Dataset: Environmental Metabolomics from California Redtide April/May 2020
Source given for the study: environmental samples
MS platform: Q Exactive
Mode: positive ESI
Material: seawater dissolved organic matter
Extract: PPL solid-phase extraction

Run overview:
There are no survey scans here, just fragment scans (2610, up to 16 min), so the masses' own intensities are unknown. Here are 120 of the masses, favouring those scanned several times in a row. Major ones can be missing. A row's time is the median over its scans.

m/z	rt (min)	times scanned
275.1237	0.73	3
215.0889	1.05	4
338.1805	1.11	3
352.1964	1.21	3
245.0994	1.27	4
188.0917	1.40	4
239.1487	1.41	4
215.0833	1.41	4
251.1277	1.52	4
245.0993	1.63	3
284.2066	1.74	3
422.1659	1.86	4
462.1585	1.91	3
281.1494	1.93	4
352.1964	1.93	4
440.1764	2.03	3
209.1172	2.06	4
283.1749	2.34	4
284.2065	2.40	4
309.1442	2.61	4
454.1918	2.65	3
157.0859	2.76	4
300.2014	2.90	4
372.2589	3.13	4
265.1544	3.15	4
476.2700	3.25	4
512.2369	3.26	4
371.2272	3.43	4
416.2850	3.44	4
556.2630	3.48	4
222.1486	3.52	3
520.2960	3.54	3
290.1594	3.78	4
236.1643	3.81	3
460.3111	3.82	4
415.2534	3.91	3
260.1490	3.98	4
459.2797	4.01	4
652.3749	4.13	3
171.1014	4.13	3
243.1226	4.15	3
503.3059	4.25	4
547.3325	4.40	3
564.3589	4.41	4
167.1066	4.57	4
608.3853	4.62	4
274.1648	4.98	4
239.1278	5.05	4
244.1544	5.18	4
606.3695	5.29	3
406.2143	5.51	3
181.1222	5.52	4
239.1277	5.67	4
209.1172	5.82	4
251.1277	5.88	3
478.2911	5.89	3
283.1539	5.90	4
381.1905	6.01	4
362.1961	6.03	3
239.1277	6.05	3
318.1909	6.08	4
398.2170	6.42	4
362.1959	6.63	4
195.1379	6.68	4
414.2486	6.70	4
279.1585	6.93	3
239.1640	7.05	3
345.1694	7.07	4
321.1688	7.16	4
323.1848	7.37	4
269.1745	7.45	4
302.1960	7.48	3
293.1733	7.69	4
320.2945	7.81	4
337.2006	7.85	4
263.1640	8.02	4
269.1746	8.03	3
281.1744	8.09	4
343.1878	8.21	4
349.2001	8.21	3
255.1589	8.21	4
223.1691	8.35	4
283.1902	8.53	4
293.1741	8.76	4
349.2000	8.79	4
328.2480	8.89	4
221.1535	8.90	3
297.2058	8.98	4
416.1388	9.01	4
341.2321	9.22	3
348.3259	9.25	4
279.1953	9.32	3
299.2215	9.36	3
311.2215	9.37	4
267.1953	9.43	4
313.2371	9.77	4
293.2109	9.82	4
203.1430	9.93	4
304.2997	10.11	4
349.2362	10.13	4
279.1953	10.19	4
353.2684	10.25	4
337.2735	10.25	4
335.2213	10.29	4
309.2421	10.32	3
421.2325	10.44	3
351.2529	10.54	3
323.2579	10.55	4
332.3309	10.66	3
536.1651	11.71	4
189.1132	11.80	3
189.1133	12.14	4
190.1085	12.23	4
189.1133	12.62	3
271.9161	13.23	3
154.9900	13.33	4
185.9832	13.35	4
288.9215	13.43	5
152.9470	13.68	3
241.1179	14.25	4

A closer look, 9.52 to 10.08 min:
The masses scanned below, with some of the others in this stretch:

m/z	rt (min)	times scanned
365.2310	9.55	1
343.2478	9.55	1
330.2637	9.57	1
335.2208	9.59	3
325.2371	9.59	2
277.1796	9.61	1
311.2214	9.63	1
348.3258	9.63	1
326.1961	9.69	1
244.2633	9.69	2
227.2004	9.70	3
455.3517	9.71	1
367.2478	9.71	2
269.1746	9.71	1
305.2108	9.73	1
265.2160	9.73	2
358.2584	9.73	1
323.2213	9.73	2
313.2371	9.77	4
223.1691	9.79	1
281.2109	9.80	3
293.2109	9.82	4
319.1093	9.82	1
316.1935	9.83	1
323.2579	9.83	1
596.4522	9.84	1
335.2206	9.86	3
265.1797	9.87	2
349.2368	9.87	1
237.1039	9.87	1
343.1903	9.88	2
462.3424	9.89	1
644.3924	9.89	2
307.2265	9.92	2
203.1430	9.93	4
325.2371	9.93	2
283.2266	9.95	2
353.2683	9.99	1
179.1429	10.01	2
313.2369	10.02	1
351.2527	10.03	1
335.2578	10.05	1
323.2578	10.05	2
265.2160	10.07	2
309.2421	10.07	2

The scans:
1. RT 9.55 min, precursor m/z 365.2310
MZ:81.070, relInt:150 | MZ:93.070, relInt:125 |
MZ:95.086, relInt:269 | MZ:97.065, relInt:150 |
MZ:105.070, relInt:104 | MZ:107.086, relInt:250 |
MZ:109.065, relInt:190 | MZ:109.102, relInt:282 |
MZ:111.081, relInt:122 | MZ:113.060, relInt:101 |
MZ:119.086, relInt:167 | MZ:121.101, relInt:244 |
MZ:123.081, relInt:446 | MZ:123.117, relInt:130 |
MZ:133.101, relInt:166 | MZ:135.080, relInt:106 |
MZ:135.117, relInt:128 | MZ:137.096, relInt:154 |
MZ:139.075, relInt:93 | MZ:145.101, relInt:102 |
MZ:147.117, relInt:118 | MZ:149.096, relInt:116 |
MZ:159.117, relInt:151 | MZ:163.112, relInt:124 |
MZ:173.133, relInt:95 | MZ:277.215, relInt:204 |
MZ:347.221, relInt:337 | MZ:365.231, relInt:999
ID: Precursor loses H2O to 347.221. Fragments with one fitting formula: 173.133 C13H17+, 159.117 C12H15+, 149.096 C10H13O+, 147.117 C11H15+, 135.117 C10H15+, 123.117 C9H15+, 119.086 C9H11+, 113.060 C6H9O2+, 111.081 C7H11O+, 109.102 C8H13+, 109.065 C7H9O+, 107.086 C8H11+, 105.070 C8H9+, 97.065 C6H9O+, 95.086 C7H11+, 93.070 C7H9+, 81.070 C6H9+.

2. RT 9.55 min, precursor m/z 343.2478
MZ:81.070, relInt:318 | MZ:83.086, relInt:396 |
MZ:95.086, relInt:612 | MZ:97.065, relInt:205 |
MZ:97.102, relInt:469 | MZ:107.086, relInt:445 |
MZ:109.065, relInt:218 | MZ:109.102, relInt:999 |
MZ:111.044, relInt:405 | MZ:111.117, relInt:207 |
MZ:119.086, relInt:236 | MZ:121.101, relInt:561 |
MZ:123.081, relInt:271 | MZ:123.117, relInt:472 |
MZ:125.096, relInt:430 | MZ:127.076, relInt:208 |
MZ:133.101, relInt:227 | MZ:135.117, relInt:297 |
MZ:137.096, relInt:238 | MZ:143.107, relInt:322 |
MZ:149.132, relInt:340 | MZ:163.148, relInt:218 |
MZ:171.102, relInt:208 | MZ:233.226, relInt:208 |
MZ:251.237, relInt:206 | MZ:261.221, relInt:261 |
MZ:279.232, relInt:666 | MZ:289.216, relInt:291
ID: C19H35O5+; most likely C19H34O5 as [M+H]+. No structure assigned.
Possible structures for C19H34O5 [M+H]+ (probability):
  2,2,14,14-tetramethyl-8-oxopentadecanedioic acid, CC(C)(CCCCCC(=O)CCCCCC(C)(C)C(=O)O)C(=O)O (14%)
  none of these (86%)
Fragment ions:
  289.216 = C19H29O2+ (3 H2O lost)
  279.232 = C18H31O2+ (CH2O2 + H2O lost)
  261.221 = C18H29O+
  251.237 = C17H31O+ (C2H4O4 lost)
  233.226 = C17H29+ (C2H6O5 lost)
  171.102 = C9H15O3+ (C10H20O2 lost)
  163.148 = C12H19+ (C7H16O5 lost)
  149.132 = C11H17+ (C8H18O5 lost)
  143.107 = C8H15O2+
  135.117 = C10H15+
  127.076 = C7H11O2+
  125.096 = C8H13O+
  123.117 = C9H15+
  119.086 = C9H11+
  111.117 = C8H15+
  111.044 = C6H7O2+
  109.102 = C8H13+
  109.065 = C7H9O+
  107.086 = C8H11+
  97.102 = C7H13+
  97.065 = C6H9O+
  95.086 = C7H11+
  83.086 = C6H11+
  81.070 = C6H9+

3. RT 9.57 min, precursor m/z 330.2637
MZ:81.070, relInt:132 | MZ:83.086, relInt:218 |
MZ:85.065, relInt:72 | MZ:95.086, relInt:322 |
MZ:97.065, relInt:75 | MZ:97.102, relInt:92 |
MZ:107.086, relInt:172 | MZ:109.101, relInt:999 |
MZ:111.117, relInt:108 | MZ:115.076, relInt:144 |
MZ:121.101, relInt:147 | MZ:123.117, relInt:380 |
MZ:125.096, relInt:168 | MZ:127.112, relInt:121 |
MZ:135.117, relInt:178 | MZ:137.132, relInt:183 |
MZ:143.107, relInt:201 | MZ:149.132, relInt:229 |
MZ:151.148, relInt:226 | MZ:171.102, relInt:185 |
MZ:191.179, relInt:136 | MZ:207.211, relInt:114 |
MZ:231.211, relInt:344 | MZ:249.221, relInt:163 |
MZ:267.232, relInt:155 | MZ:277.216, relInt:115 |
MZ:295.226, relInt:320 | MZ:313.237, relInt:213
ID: C18H36NO4+; most likely C18H32O4 as [M+NH4]+. No structure assigned.
Fragment ions:
  249.221 = C17H29O+
  231.211 = C17H27+
  207.211 = C15H27+ (C3H9NO4 lost)
  171.102 = C9H15O3+ (C9H21NO lost)
  151.148 = C11H19+ (C7H17NO4 lost)
  149.132 = C11H17+
  143.107 = C8H15O2+ (C10H21NO2 lost)
  137.132 = C10H17+ (C8H19NO4 lost)
  135.117 = C10H15+
  127.112 = C8H15O+
  125.096 = C8H13O+
  123.117 = C9H15+
  115.076 = C6H11O2+
  111.117 = C8H15+
  109.101 = C8H13+
  107.086 = C8H11+
  97.102 = C7H13+
  97.065 = C6H9O+
  95.086 = C7H11+
  85.065 = C5H9O+
  83.086 = C6H11+
  81.070 = C6H9+

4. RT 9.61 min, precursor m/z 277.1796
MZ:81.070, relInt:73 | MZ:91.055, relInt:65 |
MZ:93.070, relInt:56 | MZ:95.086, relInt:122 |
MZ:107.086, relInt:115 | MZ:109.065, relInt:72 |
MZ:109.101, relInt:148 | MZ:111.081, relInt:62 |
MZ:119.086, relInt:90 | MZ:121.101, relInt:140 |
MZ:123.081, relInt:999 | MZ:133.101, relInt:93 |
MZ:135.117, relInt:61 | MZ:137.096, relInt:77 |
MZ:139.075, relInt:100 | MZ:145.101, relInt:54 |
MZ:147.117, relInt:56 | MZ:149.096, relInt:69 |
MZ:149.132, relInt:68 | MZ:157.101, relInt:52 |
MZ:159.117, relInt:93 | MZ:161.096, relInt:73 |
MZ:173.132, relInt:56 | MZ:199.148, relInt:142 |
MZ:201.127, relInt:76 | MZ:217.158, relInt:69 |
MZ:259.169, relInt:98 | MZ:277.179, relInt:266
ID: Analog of 1,7,7-Trimethyl-1,2,3,3a,5a,6,7,8-Octahydrocyclopenta[c]pentalene-4-Carboxylic Acid (CC1CCC2C(C(=O)O)=CC3CC(C)(C)CC132); mass difference +42.0106, +C2H2O. That gives C17H24O3 ([M+H]+). The scaffold is a hypothesis.
Fragment ions:
  277.179 = C17H25O3+ precursor
  259.169 = C17H23O2+ (H2O lost)
  217.158 = C15H21O+ (C2H4O2 lost)
  201.127 = C14H17O+ (C3H8O2 lost)
  199.148 = C15H19+ (C2H6O3 lost)
  161.096 = C11H13O+ (C6H12O2 lost)
  159.117 = C12H15+ (C5H10O3 lost)
  157.101 = C12H13+ (C5H12O3 lost)
  149.096 = C10H13O+ (C7H12O2 lost)
  147.117 = C11H15+ (C6H10O3 lost)
  139.075 = C8H11O2+ (C9H14O lost)
  135.117 = C10H15+ (C7H10O3 lost)
  119.086 = C9H11+ (C8H14O3 lost)
  111.081 = C7H11O+ (C10H14O2 lost)
  109.101 = C8H13+ (C9H12O3 lost)
  109.065 = C7H9O+ (C10H16O2 lost)
  107.086 = C8H11+ (C9H14O3 lost)
  95.086 = C7H11+ (C10H14O3 lost)
  93.070 = C7H9+ (C10H16O3 lost)
  91.055 = C7H7+ (C10H18O3 lost)
  81.070 = C6H9+ (C11H16O3 lost)

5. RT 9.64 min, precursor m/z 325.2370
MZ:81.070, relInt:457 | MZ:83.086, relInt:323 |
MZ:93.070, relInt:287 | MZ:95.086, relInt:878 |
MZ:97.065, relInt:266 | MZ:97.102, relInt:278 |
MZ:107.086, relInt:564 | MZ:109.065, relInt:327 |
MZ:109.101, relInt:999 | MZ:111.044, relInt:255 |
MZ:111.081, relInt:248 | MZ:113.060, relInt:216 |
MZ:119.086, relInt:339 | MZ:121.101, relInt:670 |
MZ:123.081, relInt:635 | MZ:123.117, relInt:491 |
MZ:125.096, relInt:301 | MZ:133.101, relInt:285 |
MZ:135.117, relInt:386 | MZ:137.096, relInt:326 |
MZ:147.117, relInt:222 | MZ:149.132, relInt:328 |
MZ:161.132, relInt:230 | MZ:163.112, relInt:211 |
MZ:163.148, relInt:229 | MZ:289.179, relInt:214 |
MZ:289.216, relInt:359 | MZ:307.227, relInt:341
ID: Elutes with scan 2, and together they fit one molecule, C19H34O5, as [M+H]+ there and [M+H-H2O]+ here. The ion is then C19H33O4+.
Fragment ions:
  307.227 = C19H31O3+ (H2O lost)
  289.216 = C19H29O2+ (2 H2O lost)
  163.148 = C12H19+ (C7H14O4 lost)
  163.112 = C11H15O+ (C8H18O3 lost)
  161.132 = C12H17+ (C7H16O4 lost)
  149.132 = C11H17+ (C8H16O4 lost)
  147.117 = C11H15+ (C8H18O4 lost)
  135.117 = C10H15+ (C9H18O4 lost)
  125.096 = C8H13O+
  123.117 = C9H15+
  119.086 = C9H11+
  113.060 = C6H9O2+
  111.081 = C7H11O+
  111.044 = C6H7O2+
  109.101 = C8H13+
  109.065 = C7H9O+
  107.086 = C8H11+
  97.102 = C7H13+
  97.065 = C6H9O+
  95.086 = C7H11+
  93.070 = C7H9+
  83.086 = C6H11+
  81.070 = C6H9+

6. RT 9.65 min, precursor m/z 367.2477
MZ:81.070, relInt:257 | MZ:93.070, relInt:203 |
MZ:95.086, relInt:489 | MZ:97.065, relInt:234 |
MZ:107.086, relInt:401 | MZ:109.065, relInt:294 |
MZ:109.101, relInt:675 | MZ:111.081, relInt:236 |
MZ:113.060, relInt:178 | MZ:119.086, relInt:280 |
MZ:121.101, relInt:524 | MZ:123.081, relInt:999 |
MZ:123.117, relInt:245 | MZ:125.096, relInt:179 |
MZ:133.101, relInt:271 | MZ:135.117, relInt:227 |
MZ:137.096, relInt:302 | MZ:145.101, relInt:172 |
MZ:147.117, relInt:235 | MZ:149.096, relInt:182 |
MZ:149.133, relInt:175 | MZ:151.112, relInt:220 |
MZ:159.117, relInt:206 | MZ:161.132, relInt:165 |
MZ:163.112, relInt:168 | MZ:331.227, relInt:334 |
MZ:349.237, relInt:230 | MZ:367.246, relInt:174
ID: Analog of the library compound (CC1=C(CCC(C)CC(=O)O)C2(C)CCCC(C)(C)C2C(=O)C1); mass difference +46.0055, +CH2O2. Ion C21H35O5+, neutral C21H34O5. Treat the relationship as a lead only.
Fragment ions:
  367.246 = C21H35O5+ precursor
  349.237 = C21H33O4+ (H2O lost)
  331.227 = C21H31O3+ (2 H2O lost)
  163.112 = C11H15O+
  161.132 = C12H17+
  159.117 = C12H15+
  151.112 = C10H15O+
  149.133 = C11H17+
  149.096 = C10H13O+
  147.117 = C11H15+
  135.117 = C10H15+
  123.117 = C9H15+
  119.086 = C9H11+
  109.101 = C8H13+
  109.065 = C7H9O+
  107.086 = C8H11+
  97.065 = C6H9O+
  95.086 = C7H11+
  93.070 = C7H9+
  81.070 = C6H9+

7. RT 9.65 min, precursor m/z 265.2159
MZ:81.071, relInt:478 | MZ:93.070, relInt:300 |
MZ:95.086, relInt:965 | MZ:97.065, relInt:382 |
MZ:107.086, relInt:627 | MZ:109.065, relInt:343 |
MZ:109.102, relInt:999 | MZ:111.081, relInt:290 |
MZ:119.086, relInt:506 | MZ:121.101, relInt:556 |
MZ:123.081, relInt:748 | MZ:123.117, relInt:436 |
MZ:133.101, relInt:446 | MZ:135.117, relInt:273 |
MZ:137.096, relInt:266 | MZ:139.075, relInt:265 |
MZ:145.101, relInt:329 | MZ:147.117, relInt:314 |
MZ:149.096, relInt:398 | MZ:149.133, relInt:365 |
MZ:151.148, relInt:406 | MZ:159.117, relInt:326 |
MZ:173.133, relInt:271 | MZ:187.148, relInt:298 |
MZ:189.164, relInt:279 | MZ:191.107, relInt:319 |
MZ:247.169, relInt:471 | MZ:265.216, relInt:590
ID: The ion is C17H29O2+.
Fragment ions:
  265.216 = C17H29O2+ precursor
  189.164 = C14H21+ (C3H8O2 lost)
  187.148 = C14H19+
  151.148 = C11H19+ (C6H10O2 lost)
  149.133 = C11H17+ (C6H12O2 lost)
  149.096 = C10H13O+ (C7H16O lost)
  147.117 = C11H15+ (C6H14O2 lost)
  139.075 = C8H11O2+ (C9H18 lost)
  135.117 = C10H15+ (C7H14O2 lost)
  123.117 = C9H15+ (C8H14O2 lost)
  119.086 = C9H11+ (C8H18O2 lost)
  111.081 = C7H11O+ (C10H18O lost)
  109.102 = C8H13+ (C9H16O2 lost)
  109.065 = C7H9O+ (C10H20O lost)
  107.086 = C8H11+ (C9H18O2 lost)
  97.065 = C6H9O+ (C11H20O lost)
  95.086 = C7H11+ (C10H18O2 lost)
  93.070 = C7H9+ (C10H20O2 lost)
  81.071 = C6H9+ (C11H20O2 lost)

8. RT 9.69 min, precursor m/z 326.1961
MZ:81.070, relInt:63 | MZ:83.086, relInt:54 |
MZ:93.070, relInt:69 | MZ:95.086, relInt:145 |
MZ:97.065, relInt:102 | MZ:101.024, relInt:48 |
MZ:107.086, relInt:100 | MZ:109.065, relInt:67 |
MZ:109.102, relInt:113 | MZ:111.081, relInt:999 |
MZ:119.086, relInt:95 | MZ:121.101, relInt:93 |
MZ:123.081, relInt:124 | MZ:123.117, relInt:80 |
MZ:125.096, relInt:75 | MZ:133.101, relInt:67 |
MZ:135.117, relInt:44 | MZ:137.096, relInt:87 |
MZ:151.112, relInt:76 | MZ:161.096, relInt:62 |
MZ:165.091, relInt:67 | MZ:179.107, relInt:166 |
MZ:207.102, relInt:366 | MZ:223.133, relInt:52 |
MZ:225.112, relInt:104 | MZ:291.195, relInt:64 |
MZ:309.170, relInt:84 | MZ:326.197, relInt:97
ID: Ion formula probably C17H28NO5+.
Fragment ions:
  326.197 = C17H28NO5+ precursor
  309.170 = C17H25O5+ (NH3 lost)
  225.112 = C12H17O4+ (C5H11NO lost)
  207.102 = C12H15O3+ (C5H13NO2 lost)
  179.107 = C11H15O2+ (C6H13NO3 lost)
  165.091 = C10H13O2+ (C7H15NO3 lost)
  161.096 = C11H13O+ (C6H15NO4 lost)
  151.112 = C10H15O+ (C7H13NO4 lost)
  135.117 = C10H15+ (C7H13NO5 lost)
  125.096 = C8H13O+
  123.117 = C9H15+
  119.086 = C9H11+
  111.081 = C7H11O+
  109.102 = C8H13+
  109.065 = C7H9O+
  107.086 = C8H11+
  101.024 = C4H5O3+
  97.065 = C6H9O+
  95.086 = C7H11+
  93.070 = C7H9+
  83.086 = C6H11+
  81.070 = C6H9+

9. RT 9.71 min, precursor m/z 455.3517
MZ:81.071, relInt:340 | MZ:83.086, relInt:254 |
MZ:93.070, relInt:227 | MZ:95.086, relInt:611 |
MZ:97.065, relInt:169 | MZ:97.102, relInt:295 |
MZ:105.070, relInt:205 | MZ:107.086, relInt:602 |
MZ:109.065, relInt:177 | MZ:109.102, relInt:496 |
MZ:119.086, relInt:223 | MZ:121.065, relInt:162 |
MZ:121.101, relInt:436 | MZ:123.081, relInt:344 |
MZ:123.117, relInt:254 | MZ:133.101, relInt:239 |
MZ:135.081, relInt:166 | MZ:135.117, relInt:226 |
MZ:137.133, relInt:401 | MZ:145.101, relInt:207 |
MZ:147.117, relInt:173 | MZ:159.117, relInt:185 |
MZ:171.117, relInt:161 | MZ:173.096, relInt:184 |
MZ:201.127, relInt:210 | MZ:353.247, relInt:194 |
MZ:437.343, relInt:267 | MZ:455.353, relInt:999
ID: The ion is C30H47O3+.
Fragment ions:
  455.353 = C30H47O3+ precursor
  437.343 = C30H45O2+ (H2O lost)
  353.247 = C24H33O2+ (C6H14O lost)
  201.127 = C14H17O+
  173.096 = C12H13O+
  171.117 = C13H15+
  159.117 = C12H15+
  147.117 = C11H15+
  137.133 = C10H17+
  135.117 = C10H15+
  123.117 = C9H15+
  121.065 = C8H9O+
  119.086 = C9H11+
  109.102 = C8H13+
  109.065 = C7H9O+
  107.086 = C8H11+
  105.070 = C8H9+
  97.102 = C7H13+
  97.065 = C6H9O+
  95.086 = C7H11+
  93.070 = C7H9+
  83.086 = C6H11+
  81.071 = C6H9+

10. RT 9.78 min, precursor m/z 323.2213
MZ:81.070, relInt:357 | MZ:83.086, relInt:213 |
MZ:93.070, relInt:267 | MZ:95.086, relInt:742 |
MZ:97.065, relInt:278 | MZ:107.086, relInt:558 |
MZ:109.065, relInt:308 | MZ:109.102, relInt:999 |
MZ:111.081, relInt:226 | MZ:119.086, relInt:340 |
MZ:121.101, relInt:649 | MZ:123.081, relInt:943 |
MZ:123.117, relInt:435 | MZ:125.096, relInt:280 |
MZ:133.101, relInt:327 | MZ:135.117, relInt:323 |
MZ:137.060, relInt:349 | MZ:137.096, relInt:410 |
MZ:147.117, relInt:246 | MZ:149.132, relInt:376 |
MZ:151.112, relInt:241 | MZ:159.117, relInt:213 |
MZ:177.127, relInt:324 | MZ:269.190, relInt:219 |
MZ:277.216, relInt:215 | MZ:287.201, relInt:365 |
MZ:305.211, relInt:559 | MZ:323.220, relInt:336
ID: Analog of 6-Oxocativic acid (CC1=CC(=O)C2C(C)(C)CCCC2(C)C1CCC(C)CC(=O)O); mass difference +1.9793, +O -CH2. Likely C19H30O4, observed as [M+H]+. Treat the relationship as a lead only.
Fragment ions:
  323.220 = C19H31O4+ precursor
  305.211 = C19H29O3+ (H2O lost)
  287.201 = C19H27O2+ (2 H2O lost)
  277.216 = C18H29O2+ (CH2O2 lost)
  177.127 = C12H17O+ (C7H14O3 lost)
  159.117 = C12H15+ (C7H16O4 lost)
  151.112 = C10H15O+ (C9H16O3 lost)
  149.132 = C11H17+ (C8H14O4 lost)
  147.117 = C11H15+ (C8H16O4 lost)
  137.060 = C8H9O2+ (C11H22O2 lost)
  135.117 = C10H15+ (C9H16O4 lost)
  125.096 = C8H13O+ (C11H18O3 lost)
  123.117 = C9H15+
  119.086 = C9H11+
  111.081 = C7H11O+
  109.102 = C8H13+
  109.065 = C7H9O+
  107.086 = C8H11+
  97.065 = C6H9O+
  95.086 = C7H11+
  93.070 = C7H9+
  83.086 = C6H11+
  81.070 = C6H9+

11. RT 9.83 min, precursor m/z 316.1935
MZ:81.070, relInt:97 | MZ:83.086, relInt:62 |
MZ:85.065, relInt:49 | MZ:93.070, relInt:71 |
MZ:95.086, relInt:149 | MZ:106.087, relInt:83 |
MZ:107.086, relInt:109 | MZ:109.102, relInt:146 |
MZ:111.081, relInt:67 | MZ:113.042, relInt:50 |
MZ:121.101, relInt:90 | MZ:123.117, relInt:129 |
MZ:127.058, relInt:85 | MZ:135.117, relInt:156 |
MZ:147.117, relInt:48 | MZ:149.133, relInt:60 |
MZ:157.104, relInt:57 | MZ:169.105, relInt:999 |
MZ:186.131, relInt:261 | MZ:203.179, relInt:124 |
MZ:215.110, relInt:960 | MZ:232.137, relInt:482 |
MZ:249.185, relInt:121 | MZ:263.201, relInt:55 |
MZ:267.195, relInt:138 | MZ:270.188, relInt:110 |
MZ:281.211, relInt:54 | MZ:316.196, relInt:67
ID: C16H30NO3S+; most likely C16H29NO3S as [M+H]+. No structure assigned.
Fragment ions:
  316.196 = C16H30NO3S+ precursor
  267.195 = C16H27O3+ (H3NS lost)
  249.185 = C16H25O2+
  232.137 = C11H22NO2S+ (C5H8O lost)
  215.110 = C11H19O2S+ (C5H11NO lost)
  203.179 = C15H23+
  186.131 = C10H20NS+ (C6H10O3 lost)
  169.105 = C10H17S+ (C6H13NO3 lost)
  157.104 = C9H17S+ (C7H13NO3 lost)
  149.133 = C11H17+ (C5H13NO3S lost)
  147.117 = C11H15+
  135.117 = C10H15+ (C6H15NO3S lost)
  127.058 = C7H11S+ (C9H19NO3 lost)
  123.117 = C9H15+ (C7H15NO3S lost)
  113.042 = C6H9S+
  111.081 = C7H11O+
  109.102 = C8H13+
  107.086 = C8H11+
  106.087 = C4H12NO2+
  95.086 = C7H11+
  93.070 = C7H9+
  85.065 = C5H9O+
  83.086 = C6H11+
  81.070 = C6H9+

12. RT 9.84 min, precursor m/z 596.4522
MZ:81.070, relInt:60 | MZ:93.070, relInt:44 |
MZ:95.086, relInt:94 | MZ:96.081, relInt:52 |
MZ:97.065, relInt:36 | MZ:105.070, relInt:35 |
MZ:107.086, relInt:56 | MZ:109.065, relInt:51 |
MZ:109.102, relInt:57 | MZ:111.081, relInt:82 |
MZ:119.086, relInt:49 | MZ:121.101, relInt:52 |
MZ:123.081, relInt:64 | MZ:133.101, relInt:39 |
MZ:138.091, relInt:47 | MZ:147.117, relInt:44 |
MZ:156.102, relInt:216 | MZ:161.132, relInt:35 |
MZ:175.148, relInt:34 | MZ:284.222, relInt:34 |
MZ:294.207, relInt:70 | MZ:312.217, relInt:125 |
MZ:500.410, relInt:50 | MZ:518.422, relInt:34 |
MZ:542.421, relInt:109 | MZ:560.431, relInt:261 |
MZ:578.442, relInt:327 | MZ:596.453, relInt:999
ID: The ion is C34H62NO7+.
Fragment ions:
  596.453 = C34H62NO7+ precursor
  578.442 = C34H60NO6+ (H2O lost)
  560.431 = C34H58NO5+ (2 H2O lost)
  542.421 = C34H56NO4+ (3 H2O lost)
  518.422 = C32H56NO4+ (C2H6O3 lost)
  500.410 = C32H54NO3+
  294.207 = C17H28NO3+
  175.148 = C13H19+
  161.132 = C12H17+
  156.102 = C8H14NO2+
  147.117 = C11H15+
  138.091 = C8H12NO+
  119.086 = C9H11+
  111.081 = C7H11O+
  109.102 = C8H13+
  109.065 = C7H9O+
  107.086 = C8H11+
  105.070 = C8H9+
  97.065 = C6H9O+
  96.081 = C6H10N+
  95.086 = C7H11+
  93.070 = C7H9+
  81.070 = C6H9+

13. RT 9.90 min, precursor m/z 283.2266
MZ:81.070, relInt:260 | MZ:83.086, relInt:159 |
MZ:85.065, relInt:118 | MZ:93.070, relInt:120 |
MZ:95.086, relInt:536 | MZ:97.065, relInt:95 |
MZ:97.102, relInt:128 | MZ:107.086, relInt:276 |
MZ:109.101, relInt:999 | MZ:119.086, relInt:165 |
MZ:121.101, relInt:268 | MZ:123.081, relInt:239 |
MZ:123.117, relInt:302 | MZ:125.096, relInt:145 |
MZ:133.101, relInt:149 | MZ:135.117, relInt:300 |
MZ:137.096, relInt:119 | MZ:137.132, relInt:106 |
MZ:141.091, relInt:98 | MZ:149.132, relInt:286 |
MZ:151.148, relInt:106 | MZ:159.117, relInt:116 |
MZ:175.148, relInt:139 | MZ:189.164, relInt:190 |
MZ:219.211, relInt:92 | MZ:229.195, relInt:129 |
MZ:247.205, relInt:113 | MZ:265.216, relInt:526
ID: The ion is C17H31O3+.
Fragment ions:
  265.216 = C17H29O2+ (H2O lost)
  247.205 = C17H27O+ (2 H2O lost)
  229.195 = C17H25+ (3 H2O lost)
  219.211 = C16H27+ (CH2O2 + H2O lost)
  189.164 = C14H21+
  151.148 = C11H19+ (C6H12O3 lost)
  149.132 = C11H17+ (C6H14O3 lost)
  141.091 = C8H13O2+ (C9H18O lost)
  137.132 = C10H17+ (C7H14O3 lost)
  135.117 = C10H15+ (C7H16O3 lost)
  125.096 = C8H13O+ (C9H18O2 lost)
  123.117 = C9H15+ (C8H16O3 lost)
  119.086 = C9H11+
  109.101 = C8H13+ (C9H18O3 lost)
  107.086 = C8H11+ (C9H20O3 lost)
  97.102 = C7H13+ (C10H18O3 lost)
  97.065 = C6H9O+ (C11H22O2 lost)
  95.086 = C7H11+ (C10H20O3 lost)
  93.070 = C7H9+ (C10H22O3 lost)
  85.065 = C5H9O+ (C12H22O2 lost)
  83.086 = C6H11+
  81.070 = C6H9+

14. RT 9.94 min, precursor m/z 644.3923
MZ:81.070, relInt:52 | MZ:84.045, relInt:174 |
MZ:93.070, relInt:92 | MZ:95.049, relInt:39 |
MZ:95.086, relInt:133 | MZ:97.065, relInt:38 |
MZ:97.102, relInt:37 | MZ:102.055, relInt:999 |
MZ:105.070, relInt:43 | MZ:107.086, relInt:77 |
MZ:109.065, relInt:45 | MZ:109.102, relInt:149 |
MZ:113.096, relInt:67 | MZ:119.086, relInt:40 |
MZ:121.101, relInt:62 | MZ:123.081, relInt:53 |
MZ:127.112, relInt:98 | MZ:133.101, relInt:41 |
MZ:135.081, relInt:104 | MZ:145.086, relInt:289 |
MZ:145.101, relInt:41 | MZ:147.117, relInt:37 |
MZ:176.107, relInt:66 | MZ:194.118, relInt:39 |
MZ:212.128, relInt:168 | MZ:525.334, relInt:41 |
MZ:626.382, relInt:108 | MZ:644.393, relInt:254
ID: Formula C33H58NO9P ([M+H]+), rings plus double bonds: 6. No structure assigned.
Fragment ions:
  644.393 = C33H59NO9P+ precursor
  626.382 = C33H57NO8P+ (H2O lost)
  525.334 = C29H50O6P+ (C4H9NO3 lost)
  212.128 = C11H18NO3+
  176.107 = C11H14NO+
  127.112 = C8H15O+
  119.086 = C9H11+
  113.096 = C7H13O+
  109.102 = C8H13+
  109.065 = C7H9O+
  107.086 = C8H11+
  105.070 = C8H9+
  102.055 = C4H8NO2+
  95.086 = C7H11+
  93.070 = C7H9+
  84.045 = C4H6NO+
  81.070 = C6H9+

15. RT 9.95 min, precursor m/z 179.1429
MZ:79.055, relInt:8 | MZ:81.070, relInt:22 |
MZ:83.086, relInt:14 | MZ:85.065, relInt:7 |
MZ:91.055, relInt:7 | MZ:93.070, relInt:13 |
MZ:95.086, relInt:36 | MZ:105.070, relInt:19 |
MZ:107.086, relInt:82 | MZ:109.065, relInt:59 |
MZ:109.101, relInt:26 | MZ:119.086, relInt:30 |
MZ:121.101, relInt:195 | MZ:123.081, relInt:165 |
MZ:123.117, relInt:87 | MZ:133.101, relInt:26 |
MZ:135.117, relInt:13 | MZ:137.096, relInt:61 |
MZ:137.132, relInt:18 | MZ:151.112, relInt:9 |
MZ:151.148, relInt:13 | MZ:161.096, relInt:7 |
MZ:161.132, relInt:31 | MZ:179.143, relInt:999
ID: The ion is C12H19O+.
Fragment ions:
  179.143 = C12H19O+ precursor
  161.132 = C12H17+ (H2O lost)
  151.148 = C11H19+ (CO lost)
  151.112 = C10H15O+ (C2H4 lost)
  137.132 = C10H17+ (C2H2O lost)
  135.117 = C10H15+ (C2H4O lost)
  123.117 = C9H15+ (C3H4O lost)
  119.086 = C9H11+ (C3H8O lost)
  109.101 = C8H13+ (C4H6O lost)
  109.065 = C7H9O+ (C5H10 lost)
  107.086 = C8H11+ (C4H8O lost)
  105.070 = C8H9+ (C4H10O lost)
  95.086 = C7H11+ (C5H8O lost)
  93.070 = C7H9+ (C5H10O lost)
  83.086 = C6H11+ (C6H8O lost)
  81.070 = C6H9+ (C6H10O lost)
  79.055 = C6H7+ (C6H12O lost)

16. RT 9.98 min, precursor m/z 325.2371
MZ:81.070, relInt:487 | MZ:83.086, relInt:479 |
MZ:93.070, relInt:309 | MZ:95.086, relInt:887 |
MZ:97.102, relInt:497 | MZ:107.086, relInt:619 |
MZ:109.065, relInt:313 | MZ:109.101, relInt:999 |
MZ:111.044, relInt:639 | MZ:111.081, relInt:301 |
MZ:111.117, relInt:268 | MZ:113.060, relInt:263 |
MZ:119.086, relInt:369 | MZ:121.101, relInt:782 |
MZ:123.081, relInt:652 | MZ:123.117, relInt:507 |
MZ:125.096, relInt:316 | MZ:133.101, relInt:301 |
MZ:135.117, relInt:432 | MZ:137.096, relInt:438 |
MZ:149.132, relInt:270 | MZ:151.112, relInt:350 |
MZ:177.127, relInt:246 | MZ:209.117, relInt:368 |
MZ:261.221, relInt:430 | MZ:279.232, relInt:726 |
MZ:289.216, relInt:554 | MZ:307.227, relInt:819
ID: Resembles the [M+H-H2O]+ spectrum of FA 18:2;O3 (m/z 311.2217); the precursor differs by +CH2. Ion formula C19H33O4+. The link is tentative.
Fragment ions:
  307.227 = C19H31O3+ (H2O lost)
  289.216 = C19H29O2+ (2 H2O lost)
  177.127 = C12H17O+ (C7H16O3 lost)
  151.112 = C10H15O+ (C9H18O3 lost)
  149.132 = C11H17+ (C8H16O4 lost)
  135.117 = C10H15+ (C9H18O4 lost)
  125.096 = C8H13O+
  123.117 = C9H15+
  119.086 = C9H11+
  111.117 = C8H15+
  111.081 = C7H11O+
  109.101 = C8H13+
  109.065 = C7H9O+
  107.086 = C8H11+
  97.102 = C7H13+
  95.086 = C7H11+
  93.070 = C7H9+
  83.086 = C6H11+
  81.070 = C6H9+

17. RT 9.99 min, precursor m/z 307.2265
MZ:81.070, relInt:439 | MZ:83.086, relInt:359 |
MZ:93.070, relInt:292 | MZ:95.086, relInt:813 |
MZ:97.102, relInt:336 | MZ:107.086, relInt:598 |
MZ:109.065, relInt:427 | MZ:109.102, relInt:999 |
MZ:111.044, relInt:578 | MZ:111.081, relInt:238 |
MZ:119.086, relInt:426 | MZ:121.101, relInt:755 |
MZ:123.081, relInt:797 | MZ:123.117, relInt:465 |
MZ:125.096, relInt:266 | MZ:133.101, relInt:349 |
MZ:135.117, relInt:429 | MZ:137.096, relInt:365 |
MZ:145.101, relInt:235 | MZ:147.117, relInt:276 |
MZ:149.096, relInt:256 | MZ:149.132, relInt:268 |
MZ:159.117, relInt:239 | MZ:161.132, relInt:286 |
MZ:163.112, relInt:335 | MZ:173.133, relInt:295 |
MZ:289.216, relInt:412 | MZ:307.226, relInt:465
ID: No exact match. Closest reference: FA 18:3;O2 ([M+H-H2O]+ 293.2111), shifted by +14.0157 (+CH2). That gives C19H31O3+. Probably one more CH2 (methylated form or homolog); the site is not known. The link is tentative.
Fragment ions:
  307.226 = C19H31O3+ precursor
  289.216 = C19H29O2+ (H2O lost)
  173.133 = C13H17+ (C6H14O3 lost)
  163.112 = C11H15O+ (C8H16O2 lost)
  161.132 = C12H17+ (C7H14O3 lost)
  159.117 = C12H15+ (C7H16O3 lost)
  149.132 = C11H17+ (C8H14O3 lost)
  149.096 = C10H13O+ (C9H18O2 lost)
  147.117 = C11H15+ (C8H16O3 lost)
  135.117 = C10H15+ (C9H16O3 lost)
  125.096 = C8H13O+ (C11H18O2 lost)
  123.117 = C9H15+ (C10H16O3 lost)
  119.086 = C9H11+ (C10H20O3 lost)
  111.081 = C7H11O+ (C12H20O2 lost)
  109.102 = C8H13+ (C11H18O3 lost)
  109.065 = C7H9O+ (C12H22O2 lost)
  107.086 = C8H11+
  97.102 = C7H13+
  95.086 = C7H11+
  93.070 = C7H9+
  83.086 = C6H11+
  81.070 = C6H9+

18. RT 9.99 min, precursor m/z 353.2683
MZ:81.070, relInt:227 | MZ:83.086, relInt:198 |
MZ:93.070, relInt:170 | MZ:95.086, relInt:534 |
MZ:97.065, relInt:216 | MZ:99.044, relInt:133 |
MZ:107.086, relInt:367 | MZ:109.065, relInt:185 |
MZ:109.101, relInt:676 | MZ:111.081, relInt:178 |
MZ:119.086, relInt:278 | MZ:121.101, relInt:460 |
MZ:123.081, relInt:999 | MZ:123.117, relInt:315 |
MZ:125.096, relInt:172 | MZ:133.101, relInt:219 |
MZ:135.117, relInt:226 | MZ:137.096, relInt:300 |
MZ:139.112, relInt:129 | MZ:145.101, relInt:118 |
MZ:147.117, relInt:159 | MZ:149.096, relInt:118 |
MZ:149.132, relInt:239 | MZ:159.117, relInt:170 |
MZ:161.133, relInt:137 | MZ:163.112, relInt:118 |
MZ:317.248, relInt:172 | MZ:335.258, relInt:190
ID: C21H37O4+; most likely C21H36O4 as [M+H]+. No structure assigned.
Fragment ions:
  335.258 = C21H35O3+ (H2O lost)
  317.248 = C21H33O2+ (2 H2O lost)
  163.112 = C11H15O+ (C10H22O3 lost)
  161.133 = C12H17+ (C9H20O4 lost)
  159.117 = C12H15+
  149.132 = C11H17+
  149.096 = C10H13O+
  147.117 = C11H15+
  139.112 = C9H15O+
  135.117 = C10H15+
  125.096 = C8H13O+
  123.117 = C9H15+
  119.086 = C9H11+
  111.081 = C7H11O+
  109.101 = C8H13+
  109.065 = C7H9O+
  107.086 = C8H11+
  99.044 = C5H7O2+
  97.065 = C6H9O+
  95.086 = C7H11+
  93.070 = C7H9+
  83.086 = C6H11+
  81.070 = C6H9+

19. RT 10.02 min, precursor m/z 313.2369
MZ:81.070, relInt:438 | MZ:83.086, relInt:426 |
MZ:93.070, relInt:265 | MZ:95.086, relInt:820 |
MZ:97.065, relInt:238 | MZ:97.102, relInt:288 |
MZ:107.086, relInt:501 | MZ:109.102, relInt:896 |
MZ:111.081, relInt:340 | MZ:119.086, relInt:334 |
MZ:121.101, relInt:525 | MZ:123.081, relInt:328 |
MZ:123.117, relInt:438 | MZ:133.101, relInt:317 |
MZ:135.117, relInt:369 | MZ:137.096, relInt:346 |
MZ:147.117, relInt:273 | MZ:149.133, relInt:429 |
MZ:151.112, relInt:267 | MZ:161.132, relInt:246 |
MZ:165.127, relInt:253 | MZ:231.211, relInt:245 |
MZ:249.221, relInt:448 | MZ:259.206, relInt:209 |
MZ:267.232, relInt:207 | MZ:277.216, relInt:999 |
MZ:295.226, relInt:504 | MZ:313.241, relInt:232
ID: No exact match. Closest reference: FA 18:2;O3 ([M+H-H2O]+ 311.2217), shifted by +2.0157 (+H2). That gives C18H33O4+. Suggests two more hydrogens (a reduced form). The link is tentative.
Fragment ions:
  313.241 = C18H33O4+ precursor
  277.216 = C18H29O2+ (2 H2O lost)
  259.206 = C18H27O+ (3 H2O lost)
  231.211 = C17H27+
  165.127 = C11H17O+ (C7H16O3 lost)
  161.132 = C12H17+
  151.112 = C10H15O+ (C8H18O3 lost)
  149.133 = C11H17+ (C7H16O4 lost)
  147.117 = C11H15+
  135.117 = C10H15+ (C8H18O4 lost)
  123.117 = C9H15+ (C9H18O4 lost)
  119.086 = C9H11+
  111.081 = C7H11O+
  109.102 = C8H13+
  107.086 = C8H11+
  97.102 = C7H13+
  97.065 = C6H9O+
  95.086 = C7H11+
  93.070 = C7H9+
  83.086 = C6H11+
  81.070 = C6H9+

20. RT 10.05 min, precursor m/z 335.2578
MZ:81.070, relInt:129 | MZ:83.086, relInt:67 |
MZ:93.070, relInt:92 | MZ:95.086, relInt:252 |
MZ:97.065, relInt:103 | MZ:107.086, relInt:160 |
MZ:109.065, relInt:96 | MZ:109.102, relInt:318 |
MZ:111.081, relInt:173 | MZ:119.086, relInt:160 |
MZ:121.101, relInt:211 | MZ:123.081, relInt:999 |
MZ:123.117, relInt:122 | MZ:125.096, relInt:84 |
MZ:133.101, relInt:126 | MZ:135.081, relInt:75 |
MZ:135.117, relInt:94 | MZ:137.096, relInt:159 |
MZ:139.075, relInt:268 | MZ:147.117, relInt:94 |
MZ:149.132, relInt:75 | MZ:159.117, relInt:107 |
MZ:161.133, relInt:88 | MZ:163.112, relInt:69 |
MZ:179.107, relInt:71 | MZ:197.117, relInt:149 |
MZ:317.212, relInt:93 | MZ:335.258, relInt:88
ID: Comes out with scan 18, and the two masses fit one molecule, C21H36O4, as [M+H]+ there and [M+H-H2O]+ here. The ion is then C21H35O3+.
Fragment ions:
  335.258 = C21H35O3+ precursor
  197.117 = C11H17O3+ (C10H18 lost)
  179.107 = C11H15O2+ (C10H20O lost)
  163.112 = C11H15O+ (C10H20O2 lost)
  161.133 = C12H17+ (C9H18O3 lost)
  159.117 = C12H15+ (C9H20O3 lost)
  149.132 = C11H17+ (C10H18O3 lost)
  147.117 = C11H15+ (C10H20O3 lost)
  139.075 = C8H11O2+ (C13H24O lost)
  135.117 = C10H15+
  125.096 = C8H13O+
  123.117 = C9H15+
  119.086 = C9H11+
  111.081 = C7H11O+
  109.102 = C8H13+
  109.065 = C7H9O+
  107.086 = C8H11+
  97.065 = C6H9O+
  95.086 = C7H11+
  93.070 = C7H9+
  83.086 = C6H11+
  81.070 = C6H9+

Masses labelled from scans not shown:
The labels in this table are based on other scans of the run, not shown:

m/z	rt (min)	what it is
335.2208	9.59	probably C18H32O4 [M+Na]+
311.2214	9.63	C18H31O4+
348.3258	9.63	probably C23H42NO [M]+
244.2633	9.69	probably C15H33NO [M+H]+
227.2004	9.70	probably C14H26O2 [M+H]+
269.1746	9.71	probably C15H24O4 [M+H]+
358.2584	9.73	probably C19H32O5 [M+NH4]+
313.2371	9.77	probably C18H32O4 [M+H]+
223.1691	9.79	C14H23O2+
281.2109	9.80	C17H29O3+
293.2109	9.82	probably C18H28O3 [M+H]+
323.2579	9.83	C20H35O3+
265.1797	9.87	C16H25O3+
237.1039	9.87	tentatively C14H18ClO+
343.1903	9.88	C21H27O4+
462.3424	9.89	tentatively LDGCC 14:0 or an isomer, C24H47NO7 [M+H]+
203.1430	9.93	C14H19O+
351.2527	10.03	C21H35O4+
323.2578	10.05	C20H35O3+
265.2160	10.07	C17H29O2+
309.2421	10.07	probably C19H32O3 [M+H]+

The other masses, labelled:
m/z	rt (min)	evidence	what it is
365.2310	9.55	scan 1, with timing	probably [M+Na]+ of the molecule that gives 343.2478 (C19H34O5)
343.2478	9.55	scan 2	probably C19H34O5 [M+H]+
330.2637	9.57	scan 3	probably C18H32O4 [M+NH4]+
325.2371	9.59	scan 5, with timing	probably [M+H-H2O]+ of the molecule that gives 343.2478 (C19H34O5)
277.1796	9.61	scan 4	probably C17H24O3 [M+H]+
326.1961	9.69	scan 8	tentatively C17H28NO5+
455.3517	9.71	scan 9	C30H47O3+
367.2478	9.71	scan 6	C21H35O5+
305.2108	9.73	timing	probably [M+H-2H2O]+ of the molecule that gives 358.2584 (C19H32O5)
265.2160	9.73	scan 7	C17H29O2+
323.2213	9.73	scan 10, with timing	probably [M+H-H2O]+ of the molecule that gives 358.2584 (C19H32O5)
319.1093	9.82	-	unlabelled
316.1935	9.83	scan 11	probably C16H29NO3S [M+H]+
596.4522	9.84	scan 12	C34H62NO7+
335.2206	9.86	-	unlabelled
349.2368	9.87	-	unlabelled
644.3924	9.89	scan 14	probably C33H58NO9P [M+H]+
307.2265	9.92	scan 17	C19H31O3+
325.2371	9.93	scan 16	C19H33O4+
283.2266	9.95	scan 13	C17H31O3+
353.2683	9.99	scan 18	probably C21H36O4 [M+H]+
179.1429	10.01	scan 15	C12H19O+
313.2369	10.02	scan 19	C18H33O4+
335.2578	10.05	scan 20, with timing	probably [M+H-H2O]+ of the molecule that gives 353.2683 (C21H36O4)

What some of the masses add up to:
- At 9.55 min, 3 masses probably come from one molecule, C19H34O5: 343.2478 [M+H]+, 365.2310 [M+Na]+ and 325.2371 [M+H-H2O]+.
- At 9.73 min, 3 masses probably come from one molecule, C19H32O5: 358.2584 [M+NH4]+, 323.2213 [M+H-H2O]+ and 305.2108 [M+H-2H2O]+.
- At 9.99 min, 2 masses probably come from one molecule, C21H36O4: 353.2683 [M+H]+ and 335.2578 [M+H-H2O]+.